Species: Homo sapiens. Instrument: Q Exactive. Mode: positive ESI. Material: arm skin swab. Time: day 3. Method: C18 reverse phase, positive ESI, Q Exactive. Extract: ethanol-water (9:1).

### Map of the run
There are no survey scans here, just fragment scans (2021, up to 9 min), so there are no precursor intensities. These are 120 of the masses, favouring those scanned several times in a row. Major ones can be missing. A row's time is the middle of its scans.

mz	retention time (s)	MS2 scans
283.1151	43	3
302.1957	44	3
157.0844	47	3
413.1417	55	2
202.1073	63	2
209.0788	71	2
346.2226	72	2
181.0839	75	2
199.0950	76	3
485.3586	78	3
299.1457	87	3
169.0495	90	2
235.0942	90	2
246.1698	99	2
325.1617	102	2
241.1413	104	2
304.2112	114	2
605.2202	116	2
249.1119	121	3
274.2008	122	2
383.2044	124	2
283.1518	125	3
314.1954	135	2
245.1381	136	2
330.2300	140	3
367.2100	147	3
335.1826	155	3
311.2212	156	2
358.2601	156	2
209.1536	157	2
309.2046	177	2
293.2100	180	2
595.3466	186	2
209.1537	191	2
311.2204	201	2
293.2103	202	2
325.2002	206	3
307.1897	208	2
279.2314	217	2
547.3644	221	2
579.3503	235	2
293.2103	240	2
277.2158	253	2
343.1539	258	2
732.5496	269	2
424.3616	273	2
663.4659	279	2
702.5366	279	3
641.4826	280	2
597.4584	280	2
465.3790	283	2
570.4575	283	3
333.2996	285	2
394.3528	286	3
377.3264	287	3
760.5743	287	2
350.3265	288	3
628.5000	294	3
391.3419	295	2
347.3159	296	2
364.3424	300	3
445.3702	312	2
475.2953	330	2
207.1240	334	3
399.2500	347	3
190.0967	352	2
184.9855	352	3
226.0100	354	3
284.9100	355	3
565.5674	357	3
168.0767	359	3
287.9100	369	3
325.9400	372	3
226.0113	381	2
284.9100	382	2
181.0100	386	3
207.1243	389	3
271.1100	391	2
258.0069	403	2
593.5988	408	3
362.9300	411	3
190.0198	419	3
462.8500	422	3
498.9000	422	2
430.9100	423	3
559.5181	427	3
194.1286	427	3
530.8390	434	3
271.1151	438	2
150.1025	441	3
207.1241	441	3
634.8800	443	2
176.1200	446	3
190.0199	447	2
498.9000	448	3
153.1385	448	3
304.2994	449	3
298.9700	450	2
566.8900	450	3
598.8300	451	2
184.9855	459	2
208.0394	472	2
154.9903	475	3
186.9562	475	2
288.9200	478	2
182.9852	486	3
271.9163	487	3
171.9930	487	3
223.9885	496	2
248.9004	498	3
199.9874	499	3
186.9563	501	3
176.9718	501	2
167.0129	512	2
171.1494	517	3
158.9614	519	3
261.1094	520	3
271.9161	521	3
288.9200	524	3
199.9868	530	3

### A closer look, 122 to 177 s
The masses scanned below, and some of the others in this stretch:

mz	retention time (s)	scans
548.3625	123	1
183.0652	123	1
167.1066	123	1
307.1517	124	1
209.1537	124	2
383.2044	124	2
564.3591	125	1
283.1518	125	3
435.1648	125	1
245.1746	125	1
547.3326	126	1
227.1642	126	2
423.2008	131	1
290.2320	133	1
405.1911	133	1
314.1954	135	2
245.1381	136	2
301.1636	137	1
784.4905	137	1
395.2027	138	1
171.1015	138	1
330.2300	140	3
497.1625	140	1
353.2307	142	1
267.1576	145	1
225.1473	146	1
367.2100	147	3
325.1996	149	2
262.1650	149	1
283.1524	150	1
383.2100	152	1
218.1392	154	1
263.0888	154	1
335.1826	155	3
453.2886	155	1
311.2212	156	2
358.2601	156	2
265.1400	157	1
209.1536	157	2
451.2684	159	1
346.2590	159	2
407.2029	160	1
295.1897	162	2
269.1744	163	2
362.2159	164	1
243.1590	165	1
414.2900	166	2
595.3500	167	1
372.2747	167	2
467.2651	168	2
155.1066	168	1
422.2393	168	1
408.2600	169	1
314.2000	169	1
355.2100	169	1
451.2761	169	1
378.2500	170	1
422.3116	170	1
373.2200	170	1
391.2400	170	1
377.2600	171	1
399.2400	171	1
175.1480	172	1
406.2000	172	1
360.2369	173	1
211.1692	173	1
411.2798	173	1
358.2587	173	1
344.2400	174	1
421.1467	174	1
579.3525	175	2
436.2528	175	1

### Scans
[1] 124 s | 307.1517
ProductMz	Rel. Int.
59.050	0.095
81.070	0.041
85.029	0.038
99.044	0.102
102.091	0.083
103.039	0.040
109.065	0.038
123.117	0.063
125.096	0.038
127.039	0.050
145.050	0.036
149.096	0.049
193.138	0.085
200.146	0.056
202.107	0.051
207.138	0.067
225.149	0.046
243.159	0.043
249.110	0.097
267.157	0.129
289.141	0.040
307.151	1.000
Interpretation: C15H24NaO5+; most likely C15H24O5 as [M+Na]+. No structure assigned. Confidence 0.90.
Peak assignments: 307.151 precursor; 289.141 C15H22NaO4+ (loss of H2O); 249.110 C12H18NaO4+ (loss of C3H6O); 243.159 C13H23O4+ (loss of C2HNaO); 225.149 C13H21O3+ (loss of C2H3NaO2); 207.138 C13H19O2+; 149.096 C10H13O+; 145.050 C6H9O4+; 127.039 C6H7O3+; 125.096 C8H13O+; 123.117 C9H15+; 109.065 C7H9O+; 103.039 C4H7O3+; 99.044 C5H7O2+; 85.029 C4H5O2+; 81.070 C6H9+; 59.050 C3H7O+

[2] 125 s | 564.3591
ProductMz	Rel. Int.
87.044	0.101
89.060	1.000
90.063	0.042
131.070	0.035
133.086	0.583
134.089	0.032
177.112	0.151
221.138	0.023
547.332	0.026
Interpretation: [M+NH4]+, C24H50O13, OCCOCCOCCOCCOCCOCCOCCOCCOCCOCCOCCOCCO, dodecaethylene glycol [level 2]. Compound class: Organic oxygen compounds > Organooxygen compounds.
Peak assignments: 547.332 C24H51O13+ (loss of NH3); 221.138 C10H21O5+ (*CCOCCOCCOCCOCCO); 177.112 C8H17O4+ (*CCOCCOCCOCCO); 133.086 C6H13O3+ (*CCOCCOCCO); 131.070 C6H11O3+; 89.060 C4H9O2+ (*CCOCCO); 87.044 C4H7O2+

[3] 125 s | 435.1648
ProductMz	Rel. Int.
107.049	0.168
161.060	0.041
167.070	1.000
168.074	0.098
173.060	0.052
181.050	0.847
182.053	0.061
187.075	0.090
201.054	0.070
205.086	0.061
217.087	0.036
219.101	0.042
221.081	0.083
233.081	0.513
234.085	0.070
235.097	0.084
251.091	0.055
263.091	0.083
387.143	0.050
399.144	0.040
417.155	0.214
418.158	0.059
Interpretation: C22H27O9+; most likely C22H26O9 as [M+H]+. No structure assigned. Confidence 0.99. Class: Furanoid lignans.
Possible structures for C22H26O9 [M+H]+ (probability): 0.45 Ciwujiatone, COc1cc(C(=O)C2COC(c3cc(OC)c(O)c(OC)c3)C2CO)cc(OC)c1O; 0.03 COc1cc(C2OCC3C2COC3(O)c2cc(OC)c(O)c(OC)c2)cc(OC)c1O (in silico); 0.52 other
Peak assignments: 417.155 C22H25O8+ (loss of H2O); 387.143 C21H23O7+ (loss of CH4O2); 263.091 C14H15O5+; 251.091 C13H15O5+; 235.097 C13H15O4+; 233.081 C13H13O4+; 221.081 C12H13O4+; 219.101 C13H15O3+; 205.086 C12H13O3+; 201.054 C12H9O3+; 187.075 C12H11O2+; 181.050 C9H9O4+; 173.060 C11H9O2+; 167.070 C9H11O3+; 161.060 C10H9O2+; 107.049 C7H7O+

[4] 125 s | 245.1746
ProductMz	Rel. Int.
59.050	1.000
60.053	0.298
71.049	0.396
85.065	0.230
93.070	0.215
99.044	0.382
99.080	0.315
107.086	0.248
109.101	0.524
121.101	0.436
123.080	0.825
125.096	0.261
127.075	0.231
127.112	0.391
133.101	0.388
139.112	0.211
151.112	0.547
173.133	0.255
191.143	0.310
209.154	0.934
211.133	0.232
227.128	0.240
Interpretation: C13H25O4+; most likely C13H24O4 as [M+H]+. No structure assigned. Confidence 0.95.
Peak assignments: 211.133 C12H19O3+; 209.154 C13H21O2+ (loss of 2 H2O); 191.143 C13H19O+ (loss of 3 H2O); 173.133 C13H17+; 151.112 C10H15O+; 139.112 C9H15O+; 133.101 C10H13+; 127.112 C8H15O+; 127.075 C7H11O2+; 125.096 C8H13O+; 123.080 C8H11O+; 121.101 C9H13+; 109.101 C8H13+; 107.086 C8H11+; 99.080 C6H11O+; 99.044 C5H7O2+; 93.070 C7H9+; 85.065 C5H9O+; 71.049 C4H7O+; 59.050 C3H7O+

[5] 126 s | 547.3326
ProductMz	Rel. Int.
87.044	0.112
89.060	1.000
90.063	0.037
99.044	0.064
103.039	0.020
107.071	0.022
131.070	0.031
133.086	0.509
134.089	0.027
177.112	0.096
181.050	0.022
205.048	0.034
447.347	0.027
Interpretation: Comes out with scan 2, and together they fit one molecule, C24H50O13, as [M+NH4]+ there and [M+H]+ here. Likely dodecaethylene glycol, OCCOCCOCCOCCOCCOCCOCCOCCOCCOCCOCCOCCO (C24H50O13, [M+H]+). Confidence 0.83.
Possible structures for C24H50O13 [M+H]+ (probability): 0.83 dodecaethylene glycol, OCCOCCOCCOCCOCCOCCOCCOCCOCCOCCOCCOCCO; 0.17 other
Peak assignments: 177.112 C8H17O4+ (*CCOCCOCCOCCO); 133.086 C6H13O3+ (*CCOCCOCCO); 99.044 C5H7O2+; 89.060 C4H9O2+ (*CCOCCO); 87.044 C4H7O2+

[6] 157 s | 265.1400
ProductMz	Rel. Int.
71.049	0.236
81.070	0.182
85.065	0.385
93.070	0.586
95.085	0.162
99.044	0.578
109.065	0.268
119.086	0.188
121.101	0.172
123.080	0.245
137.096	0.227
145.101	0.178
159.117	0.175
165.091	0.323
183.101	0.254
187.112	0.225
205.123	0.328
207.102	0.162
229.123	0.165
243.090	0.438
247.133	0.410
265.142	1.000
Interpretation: C13H22NaO4+; most likely C13H22O4 as [M+Na]+. No structure assigned. Another ion of the same compound would help confirm this. Confidence 0.76.
Peak assignments: 265.142 precursor; 205.123 C13H17O2+; 187.112 C13H15O+; 183.101 C10H15O3+ (loss of C3H7NaO); 165.091 C10H13O2+; 159.117 C12H15+; 145.101 C11H13+; 137.096 C9H13O+; 123.080 C8H11O+; 121.101 C9H13+; 119.086 C9H11+; 109.065 C7H9O+; 99.044 C5H7O2+; 95.085 C7H11+; 93.070 C7H9+; 85.065 C5H9O+; 81.070 C6H9+; 71.049 C4H7O+

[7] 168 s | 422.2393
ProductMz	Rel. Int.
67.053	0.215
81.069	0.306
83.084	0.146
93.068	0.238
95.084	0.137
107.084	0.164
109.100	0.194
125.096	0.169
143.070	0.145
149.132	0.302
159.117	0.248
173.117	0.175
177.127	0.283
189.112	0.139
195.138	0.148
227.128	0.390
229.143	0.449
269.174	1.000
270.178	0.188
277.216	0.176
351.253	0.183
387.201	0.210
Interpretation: Best ion formula, uncertain: C19H36NO9+.
Peak assignments: 387.201 C19H31O8+ (loss of H2O + NH3); 277.216 C18H29O2+; 269.174 C15H25O4+; 229.143 C12H21O4+; 227.128 C12H19O4+; 195.138 C12H19O2+; 189.112 C9H17O4+; 177.127 C12H17O+; 173.117 C9H17O3+; 159.117 C12H15+; 149.132 C11H17+; 143.070 C7H11O3+; 125.096 C8H13O+; 67.053 C5H7+

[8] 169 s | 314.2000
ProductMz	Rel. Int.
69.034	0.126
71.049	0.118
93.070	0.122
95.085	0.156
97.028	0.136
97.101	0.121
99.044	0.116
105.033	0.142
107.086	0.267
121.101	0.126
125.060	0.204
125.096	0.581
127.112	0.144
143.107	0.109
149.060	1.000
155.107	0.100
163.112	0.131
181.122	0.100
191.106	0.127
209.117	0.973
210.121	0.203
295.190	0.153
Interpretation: Small ions: 121.101 C9H13+, 107.086 C8H11+, 97.101 C7H13+, 95.085 C7H11+, 93.070 C7H9+.

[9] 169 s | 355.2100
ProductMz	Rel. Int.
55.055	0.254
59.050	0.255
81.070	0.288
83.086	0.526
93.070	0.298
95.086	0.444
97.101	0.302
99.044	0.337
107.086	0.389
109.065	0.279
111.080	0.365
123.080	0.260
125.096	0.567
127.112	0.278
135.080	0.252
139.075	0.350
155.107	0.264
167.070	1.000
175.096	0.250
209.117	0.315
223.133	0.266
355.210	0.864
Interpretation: Best ion formula, uncertain: C19H31O6+. This scan alone may not settle the call. Confidence 0.79.
Peak assignments: 355.210 precursor; 223.133 C13H19O3+; 209.117 C12H17O3+; 175.096 C8H15O4+; 167.070 C9H11O3+; 155.107 C9H15O2+; 139.075 C8H11O2+; 135.080 C9H11O+; 127.112 C8H15O+; 125.096 C8H13O+; 123.080 C8H11O+; 111.080 C7H11O+; 109.065 C7H9O+; 107.086 C8H11+; 99.044 C5H7O2+; 97.101 C7H13+; 95.086 C7H11+; 93.070 C7H9+; 83.086 C6H11+; 81.070 C6H9+; 59.050 C3H7O+; 55.055 C4H7+

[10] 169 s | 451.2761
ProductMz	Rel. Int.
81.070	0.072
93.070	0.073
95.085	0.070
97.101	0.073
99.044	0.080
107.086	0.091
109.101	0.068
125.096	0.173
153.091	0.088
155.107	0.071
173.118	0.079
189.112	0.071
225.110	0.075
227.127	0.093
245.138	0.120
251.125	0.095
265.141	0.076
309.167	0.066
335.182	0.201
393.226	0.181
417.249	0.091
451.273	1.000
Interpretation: Small ions: 109.101 C8H13+, 107.086 C8H11+, 97.101 C7H13+, 95.085 C7H11+, 93.070 C7H9+, 81.070 C6H9+.

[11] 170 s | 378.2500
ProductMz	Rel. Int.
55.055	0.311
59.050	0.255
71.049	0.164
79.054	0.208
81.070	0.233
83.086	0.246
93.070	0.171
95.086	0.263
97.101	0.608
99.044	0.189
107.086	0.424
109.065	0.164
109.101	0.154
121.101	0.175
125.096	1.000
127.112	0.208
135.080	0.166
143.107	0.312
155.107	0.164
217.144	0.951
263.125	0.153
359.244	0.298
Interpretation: Best ion formula, uncertain: C18H36NO7+. Another ion of the same compound would help confirm this. Confidence 0.83.
Peak assignments: 217.144 C11H21O4+; 155.107 C9H15O2+; 143.107 C8H15O2+; 135.080 C9H11O+; 127.112 C8H15O+; 125.096 C8H13O+; 121.101 C9H13+; 109.101 C8H13+; 109.065 C7H9O+; 107.086 C8H11+; 99.044 C5H7O2+; 97.101 C7H13+; 95.086 C7H11+; 93.070 C7H9+; 83.086 C6H11+; 81.070 C6H9+; 79.054 C6H7+; 71.049 C4H7O+; 59.050 C3H7O+; 55.055 C4H7+

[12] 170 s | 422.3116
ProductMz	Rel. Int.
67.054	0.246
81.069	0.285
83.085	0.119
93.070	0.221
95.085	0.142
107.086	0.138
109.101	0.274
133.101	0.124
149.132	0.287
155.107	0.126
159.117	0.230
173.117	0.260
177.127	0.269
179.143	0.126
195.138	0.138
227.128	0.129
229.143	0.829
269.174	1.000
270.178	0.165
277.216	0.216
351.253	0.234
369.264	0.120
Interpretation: The ion is C21H44NO7+. Confidence 0.97. Class: Fatty Acyls.
Peak assignments: 369.264 C21H37O5+ (loss of 2 H2O + NH3); 351.253 C21H35O4+; 277.216 C18H29O2+; 229.143 C12H21O4+; 227.128 C12H19O4+; 195.138 C12H19O2+; 179.143 C12H19O+; 177.127 C12H17O+; 173.117 C9H17O3+; 159.117 C12H15+; 155.107 C9H15O2+; 149.132 C11H17+; 133.101 C10H13+; 109.101 C8H13+; 107.086 C8H11+; 95.085 C7H11+; 93.070 C7H9+; 83.085 C6H11+; 81.069 C6H9+; 67.054 C5H7+

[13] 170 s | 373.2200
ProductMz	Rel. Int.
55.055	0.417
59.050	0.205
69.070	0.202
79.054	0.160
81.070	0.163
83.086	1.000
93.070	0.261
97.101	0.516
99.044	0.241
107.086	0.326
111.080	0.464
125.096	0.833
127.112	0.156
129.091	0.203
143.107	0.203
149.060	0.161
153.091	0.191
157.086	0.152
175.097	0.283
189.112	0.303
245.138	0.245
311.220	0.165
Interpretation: C19H33O7+; most likely C19H32O7 as [M+H]+. No structure assigned. Confidence 0.71.
Peak assignments: 311.220 C18H31O4+ (loss of CH2O3); 245.138 C12H21O5+; 189.112 C9H17O4+; 175.097 C8H15O4+; 157.086 C8H13O3+; 153.091 C9H13O2+; 149.060 C9H9O2+; 143.107 C8H15O2+; 129.091 C7H13O2+; 127.112 C8H15O+; 125.096 C8H13O+; 111.080 C7H11O+; 107.086 C8H11+; 99.044 C5H7O2+; 97.101 C7H13+; 93.070 C7H9+; 83.086 C6H11+; 81.070 C6H9+; 79.054 C6H7+; 69.070 C5H9+; 59.050 C3H7O+; 55.055 C4H7+

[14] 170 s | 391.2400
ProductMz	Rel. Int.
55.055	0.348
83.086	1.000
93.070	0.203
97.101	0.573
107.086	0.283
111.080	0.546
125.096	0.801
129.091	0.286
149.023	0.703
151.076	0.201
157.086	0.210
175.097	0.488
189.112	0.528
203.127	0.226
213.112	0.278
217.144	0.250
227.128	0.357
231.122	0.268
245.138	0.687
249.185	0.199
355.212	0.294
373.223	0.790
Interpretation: Small ions: 107.086 C8H11+, 97.101 C7H13+, 93.070 C7H9+, 83.086 C6H11+, 55.055 C4H7+.

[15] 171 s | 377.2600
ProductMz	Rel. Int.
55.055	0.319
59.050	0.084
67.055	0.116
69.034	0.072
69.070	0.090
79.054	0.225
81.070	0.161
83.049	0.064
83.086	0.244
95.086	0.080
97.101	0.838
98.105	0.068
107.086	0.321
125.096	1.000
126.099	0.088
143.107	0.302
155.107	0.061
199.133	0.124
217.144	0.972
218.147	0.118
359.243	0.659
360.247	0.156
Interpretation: Small ions: 107.086 C8H11+, 97.101 C7H13+, 95.086 C7H11+, 83.086 C6H11+, 81.070 C6H9+, 79.054 C6H7+, 69.070 C5H9+, 67.055 C5H7+, 59.050 C3H7O+, 55.055 C4H7+.

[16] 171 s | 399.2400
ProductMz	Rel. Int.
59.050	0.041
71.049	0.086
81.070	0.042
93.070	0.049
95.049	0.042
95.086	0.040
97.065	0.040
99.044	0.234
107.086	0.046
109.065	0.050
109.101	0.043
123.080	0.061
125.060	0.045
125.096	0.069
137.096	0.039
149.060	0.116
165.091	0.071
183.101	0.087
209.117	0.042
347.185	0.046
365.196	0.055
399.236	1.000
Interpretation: Best ion formula, uncertain: C21H35O7+. This scan alone may not settle the call. Confidence 0.69.
Peak assignments: 399.236 precursor; 365.196 C20H29O6+; 347.185 C20H27O5+; 209.117 C12H17O3+; 183.101 C10H15O3+; 165.091 C10H13O2+; 149.060 C9H9O2+; 137.096 C9H13O+; 125.096 C8H13O+; 125.060 C7H9O2+; 123.080 C8H11O+; 109.101 C8H13+; 109.065 C7H9O+; 107.086 C8H11+; 99.044 C5H7O2+; 97.065 C6H9O+; 95.086 C7H11+; 95.049 C6H7O+; 93.070 C7H9+; 81.070 C6H9+; 71.049 C4H7O+; 59.050 C3H7O+

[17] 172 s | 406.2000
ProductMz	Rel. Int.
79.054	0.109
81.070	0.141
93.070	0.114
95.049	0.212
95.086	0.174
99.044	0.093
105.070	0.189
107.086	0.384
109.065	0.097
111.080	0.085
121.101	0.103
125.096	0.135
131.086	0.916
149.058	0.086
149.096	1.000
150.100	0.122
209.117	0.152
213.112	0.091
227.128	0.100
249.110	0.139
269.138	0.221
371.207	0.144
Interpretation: Tentative formulas, best first: C17H32N3O6S+, score 0.10. Small ions: 131.086 C10H11+, 121.101 C9H13+, 107.086 C8H11+, 105.070 C8H9+, 95.086 C7H11+, 93.070 C7H9+, 81.070 C6H9+, 79.054 C6H7+.

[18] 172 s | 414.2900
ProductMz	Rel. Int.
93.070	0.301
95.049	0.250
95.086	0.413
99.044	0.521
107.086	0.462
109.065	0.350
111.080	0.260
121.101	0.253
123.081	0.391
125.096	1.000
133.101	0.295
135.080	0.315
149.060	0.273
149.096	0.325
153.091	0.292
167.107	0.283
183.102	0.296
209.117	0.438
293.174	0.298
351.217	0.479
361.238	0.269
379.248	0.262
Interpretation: Small ions: 133.101 C10H13+, 121.101 C9H13+, 107.086 C8H11+, 95.086 C7H11+, 93.070 C7H9+.

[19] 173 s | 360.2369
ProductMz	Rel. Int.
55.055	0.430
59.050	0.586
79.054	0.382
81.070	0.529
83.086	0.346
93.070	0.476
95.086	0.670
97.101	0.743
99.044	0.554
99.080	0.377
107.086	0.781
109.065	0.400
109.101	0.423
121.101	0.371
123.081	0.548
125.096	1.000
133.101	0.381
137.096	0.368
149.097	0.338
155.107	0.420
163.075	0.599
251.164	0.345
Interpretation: C18H34NO6+; most likely C18H30O6 as [M+NH4]+. No structure assigned. This scan alone may not settle the call. Confidence 0.86.
Peak assignments: 251.164 C15H23O3+; 163.075 C10H11O2+; 155.107 C9H15O2+; 149.097 C10H13O+; 137.096 C9H13O+; 133.101 C10H13+; 125.096 C8H13O+; 123.081 C8H11O+; 121.101 C9H13+; 109.101 C8H13+; 109.065 C7H9O+; 107.086 C8H11+; 99.080 C6H11O+; 99.044 C5H7O2+; 97.101 C7H13+; 95.086 C7H11+; 93.070 C7H9+; 83.086 C6H11+; 81.070 C6H9+; 79.054 C6H7+; 59.050 C3H7O+; 55.055 C4H7+

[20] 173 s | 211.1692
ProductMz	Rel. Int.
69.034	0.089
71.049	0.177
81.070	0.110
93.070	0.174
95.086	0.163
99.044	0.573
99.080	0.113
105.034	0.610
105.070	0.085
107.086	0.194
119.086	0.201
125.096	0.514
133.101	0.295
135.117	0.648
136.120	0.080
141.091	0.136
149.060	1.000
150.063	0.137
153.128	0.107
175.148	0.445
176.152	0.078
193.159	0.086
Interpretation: C13H23O2+; most likely C13H22O2 as [M+H]+. No structure assigned. Confidence 0.99.
Peak assignments: 193.159 C13H21O+ (loss of H2O); 175.148 C13H19+ (loss of 2 H2O); 153.128 C10H17O+ (loss of C3H6O); 141.091 C8H13O2+ (loss of C5H10); 135.117 C10H15+ (loss of C3H8O2); 133.101 C10H13+; 125.096 C8H13O+ (loss of C5H10O); 107.086 C8H11+; 105.070 C8H9+; 99.080 C6H11O+; 99.044 C5H7O2+; 95.086 C7H11+; 93.070 C7H9+; 81.070 C6H9+; 71.049 C4H7O+; 69.034 C4H5O+

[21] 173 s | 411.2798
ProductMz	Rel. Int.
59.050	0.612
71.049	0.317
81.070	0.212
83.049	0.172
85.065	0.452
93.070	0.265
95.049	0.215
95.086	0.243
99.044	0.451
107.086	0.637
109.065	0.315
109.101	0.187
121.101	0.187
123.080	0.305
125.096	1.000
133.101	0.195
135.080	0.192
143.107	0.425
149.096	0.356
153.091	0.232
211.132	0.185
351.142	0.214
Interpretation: Small ions: 133.101 C10H13+, 121.101 C9H13+, 109.101 C8H13+, 107.086 C8H11+, 95.086 C7H11+, 93.070 C7H9+, 81.070 C6H9+, 59.050 C3H7O+.

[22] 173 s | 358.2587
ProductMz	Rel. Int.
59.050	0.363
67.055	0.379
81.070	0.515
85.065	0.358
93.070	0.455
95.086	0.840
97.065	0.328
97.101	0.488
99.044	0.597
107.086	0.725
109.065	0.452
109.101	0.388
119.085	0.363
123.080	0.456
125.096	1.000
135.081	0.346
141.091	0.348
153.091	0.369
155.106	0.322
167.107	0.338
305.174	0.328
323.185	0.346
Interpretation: C19H36NO5+; most likely C19H32O5 as [M+NH4]+. No structure assigned. Confidence 0.87.
Peak assignments: 167.107 C10H15O2+; 155.106 C9H15O2+; 153.091 C9H13O2+; 141.091 C8H13O2+; 135.081 C9H11O+; 125.096 C8H13O+; 123.080 C8H11O+; 119.085 C9H11+; 109.101 C8H13+; 109.065 C7H9O+; 107.086 C8H11+; 99.044 C5H7O2+; 97.101 C7H13+; 97.065 C6H9O+; 95.086 C7H11+; 93.070 C7H9+; 85.065 C5H9O+; 81.070 C6H9+; 67.055 C5H7+; 59.050 C3H7O+

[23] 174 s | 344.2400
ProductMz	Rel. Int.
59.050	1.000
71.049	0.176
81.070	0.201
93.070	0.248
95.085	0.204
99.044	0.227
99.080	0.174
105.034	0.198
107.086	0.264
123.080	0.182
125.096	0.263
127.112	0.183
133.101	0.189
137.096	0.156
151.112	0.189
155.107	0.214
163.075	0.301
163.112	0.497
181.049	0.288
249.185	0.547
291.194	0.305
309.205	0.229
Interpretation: Small ions: 133.101 C10H13+, 107.086 C8H11+, 95.085 C7H11+, 93.070 C7H9+, 81.070 C6H9+, 59.050 C3H7O+.

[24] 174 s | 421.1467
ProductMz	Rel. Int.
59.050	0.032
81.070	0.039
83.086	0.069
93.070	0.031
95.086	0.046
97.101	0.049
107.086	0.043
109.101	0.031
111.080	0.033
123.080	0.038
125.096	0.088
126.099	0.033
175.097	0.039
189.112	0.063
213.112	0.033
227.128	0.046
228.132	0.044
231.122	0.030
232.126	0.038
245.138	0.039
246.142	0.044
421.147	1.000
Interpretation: Best ion formula, uncertain: C19H26NaO9+. Another ion of the same compound would help confirm this. Confidence 0.55.
Peak assignments: 421.147 precursor; 232.126 C18H16+•; 231.122 C11H19O5+; 227.128 C12H19O4+; 213.112 C11H17O4+; 189.112 C9H17O4+; 175.097 C8H15O4+; 125.096 C8H13O+; 123.080 C8H11O+; 111.080 C7H11O+; 109.101 C8H13+; 107.086 C8H11+; 97.101 C7H13+; 95.086 C7H11+; 93.070 C7H9+; 83.086 C6H11+; 81.070 C6H9+; 59.050 C3H7O+

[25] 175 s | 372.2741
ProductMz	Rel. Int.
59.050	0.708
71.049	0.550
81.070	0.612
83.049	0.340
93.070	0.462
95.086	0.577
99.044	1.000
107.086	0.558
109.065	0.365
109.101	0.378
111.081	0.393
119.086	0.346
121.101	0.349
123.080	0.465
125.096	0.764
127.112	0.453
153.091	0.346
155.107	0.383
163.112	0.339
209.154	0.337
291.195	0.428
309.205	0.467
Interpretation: C20H38NO5+; most likely C20H34O5 as [M+NH4]+. No structure assigned. This scan alone may not settle the call. Confidence 0.77.
Peak assignments: 309.205 C18H29O4+; 291.195 C18H27O3+; 209.154 C13H21O2+; 163.112 C11H15O+; 155.107 C9H15O2+; 153.091 C9H13O2+; 127.112 C8H15O+; 125.096 C8H13O+; 123.080 C8H11O+; 121.101 C9H13+; 119.086 C9H11+; 111.081 C7H11O+; 109.101 C8H13+; 109.065 C7H9O+; 107.086 C8H11+; 99.044 C5H7O2+; 95.086 C7H11+; 93.070 C7H9+; 83.049 C5H7O+; 81.070 C6H9+; 71.049 C4H7O+; 59.050 C3H7O+

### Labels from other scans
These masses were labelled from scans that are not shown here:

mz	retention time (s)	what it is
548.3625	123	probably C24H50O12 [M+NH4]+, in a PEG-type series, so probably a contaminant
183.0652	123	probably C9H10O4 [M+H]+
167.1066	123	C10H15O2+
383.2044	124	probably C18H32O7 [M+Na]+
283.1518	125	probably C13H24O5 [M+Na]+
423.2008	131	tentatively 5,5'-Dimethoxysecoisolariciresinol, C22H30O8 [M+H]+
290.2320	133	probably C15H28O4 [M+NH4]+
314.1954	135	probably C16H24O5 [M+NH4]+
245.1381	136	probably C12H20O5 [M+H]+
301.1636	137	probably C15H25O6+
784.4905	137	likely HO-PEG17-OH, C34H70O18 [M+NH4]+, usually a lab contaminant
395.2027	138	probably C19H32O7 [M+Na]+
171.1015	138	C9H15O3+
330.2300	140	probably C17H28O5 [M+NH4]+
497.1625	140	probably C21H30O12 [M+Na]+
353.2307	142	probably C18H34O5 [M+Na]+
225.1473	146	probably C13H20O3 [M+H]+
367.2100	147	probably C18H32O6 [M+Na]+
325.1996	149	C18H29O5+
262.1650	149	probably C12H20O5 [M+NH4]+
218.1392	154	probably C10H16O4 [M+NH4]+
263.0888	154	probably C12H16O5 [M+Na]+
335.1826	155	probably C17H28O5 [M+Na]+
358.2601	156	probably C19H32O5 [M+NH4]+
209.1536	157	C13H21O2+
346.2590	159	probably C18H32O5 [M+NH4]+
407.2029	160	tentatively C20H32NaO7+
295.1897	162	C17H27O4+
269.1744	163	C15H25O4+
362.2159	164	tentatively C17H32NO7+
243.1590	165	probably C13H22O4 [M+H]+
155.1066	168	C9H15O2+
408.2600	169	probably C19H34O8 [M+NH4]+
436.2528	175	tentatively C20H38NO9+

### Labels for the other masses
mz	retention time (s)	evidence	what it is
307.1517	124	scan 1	probably C15H24O5 [M+Na]+
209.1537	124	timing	probably [M+H-2H2O]+ of the molecule that gives 245.1746 (C13H24O4)
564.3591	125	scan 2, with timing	probably [M+NH4]+ of the molecule that gives 547.3326 (likely dodecaethylene glycol), usually a lab contaminant
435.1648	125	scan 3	probably C22H26O9 [M+H]+
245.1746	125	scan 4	probably C13H24O4 [M+H]+
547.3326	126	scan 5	likely dodecaethylene glycol, C24H50O13 [M+H]+, usually a lab contaminant
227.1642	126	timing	probably [M+H-H2O]+ of the molecule that gives 245.1746 (C13H24O4)
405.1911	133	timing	probably [M+H-H2O]+ of the molecule that gives 423.2008 (tentatively 5,5'-Dimethoxysecoisolariciresinol)
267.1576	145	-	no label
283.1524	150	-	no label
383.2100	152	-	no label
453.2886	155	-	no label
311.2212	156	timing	probably [M+H-H2O]+ of the molecule that gives 346.2590 (C18H32O5)
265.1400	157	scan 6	probably C13H22O4 [M+Na]+
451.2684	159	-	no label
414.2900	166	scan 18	no label
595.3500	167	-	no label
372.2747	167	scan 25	probably C20H34O5 [M+NH4]+
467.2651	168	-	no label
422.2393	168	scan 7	tentatively C19H36NO9+
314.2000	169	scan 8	no label
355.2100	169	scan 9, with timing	probably [M+H-2H2O]+ of the molecule that gives 408.2600 (C19H34O8)
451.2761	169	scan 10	no label
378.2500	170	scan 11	tentatively C18H36NO7+
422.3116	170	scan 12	C21H44NO7+
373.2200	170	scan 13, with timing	probably [M+H-H2O]+ of the molecule that gives 408.2600 (C19H34O8)
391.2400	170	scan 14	no label
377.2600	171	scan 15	no label
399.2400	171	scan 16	tentatively C21H35O7+
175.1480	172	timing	probably [M+H-2H2O]+ of the molecule that gives 211.1692 (C13H22O2)
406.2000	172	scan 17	no label
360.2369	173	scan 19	probably C18H30O6 [M+NH4]+
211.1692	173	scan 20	probably C13H22O2 [M+H]+
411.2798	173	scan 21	no label
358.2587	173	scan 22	probably C19H32O5 [M+NH4]+
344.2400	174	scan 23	no label
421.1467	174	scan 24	tentatively C19H26NaO9+
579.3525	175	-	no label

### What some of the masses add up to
- At 125 s, 3 masses probably come from one molecule, C13H24O4: 245.1746 [M+H]+, 227.1642 [M+H-H2O]+ and 209.1537 [M+H-2H2O]+.
- At 126 s, 2 masses probably come from one molecule, likely dodecaethylene glycol (C24H50O13), usually a lab contaminant: 547.3326 [M+H]+ and 564.3591 [M+NH4]+.
- At 131 s, 2 masses probably come from one molecule, tentatively 5,5'-Dimethoxysecoisolariciresinol (C22H30O8): 423.2008 [M+H]+ and 405.1911 [M+H-H2O]+.
- At 159 s, 2 masses probably come from one molecule, C18H32O5: 346.2590 [M+NH4]+ and 311.2212 [M+H-H2O]+.
- At 169 s, 3 masses probably come from one molecule, C19H34O8: 408.2600 [M+NH4]+, 373.2200 [M+H-H2O]+ and 355.2100 [M+H-2H2O]+.
- At 173 s, 2 masses probably come from one molecule, C13H22O2: 211.1692 [M+H]+ and 175.1480 [M+H-2H2O]+.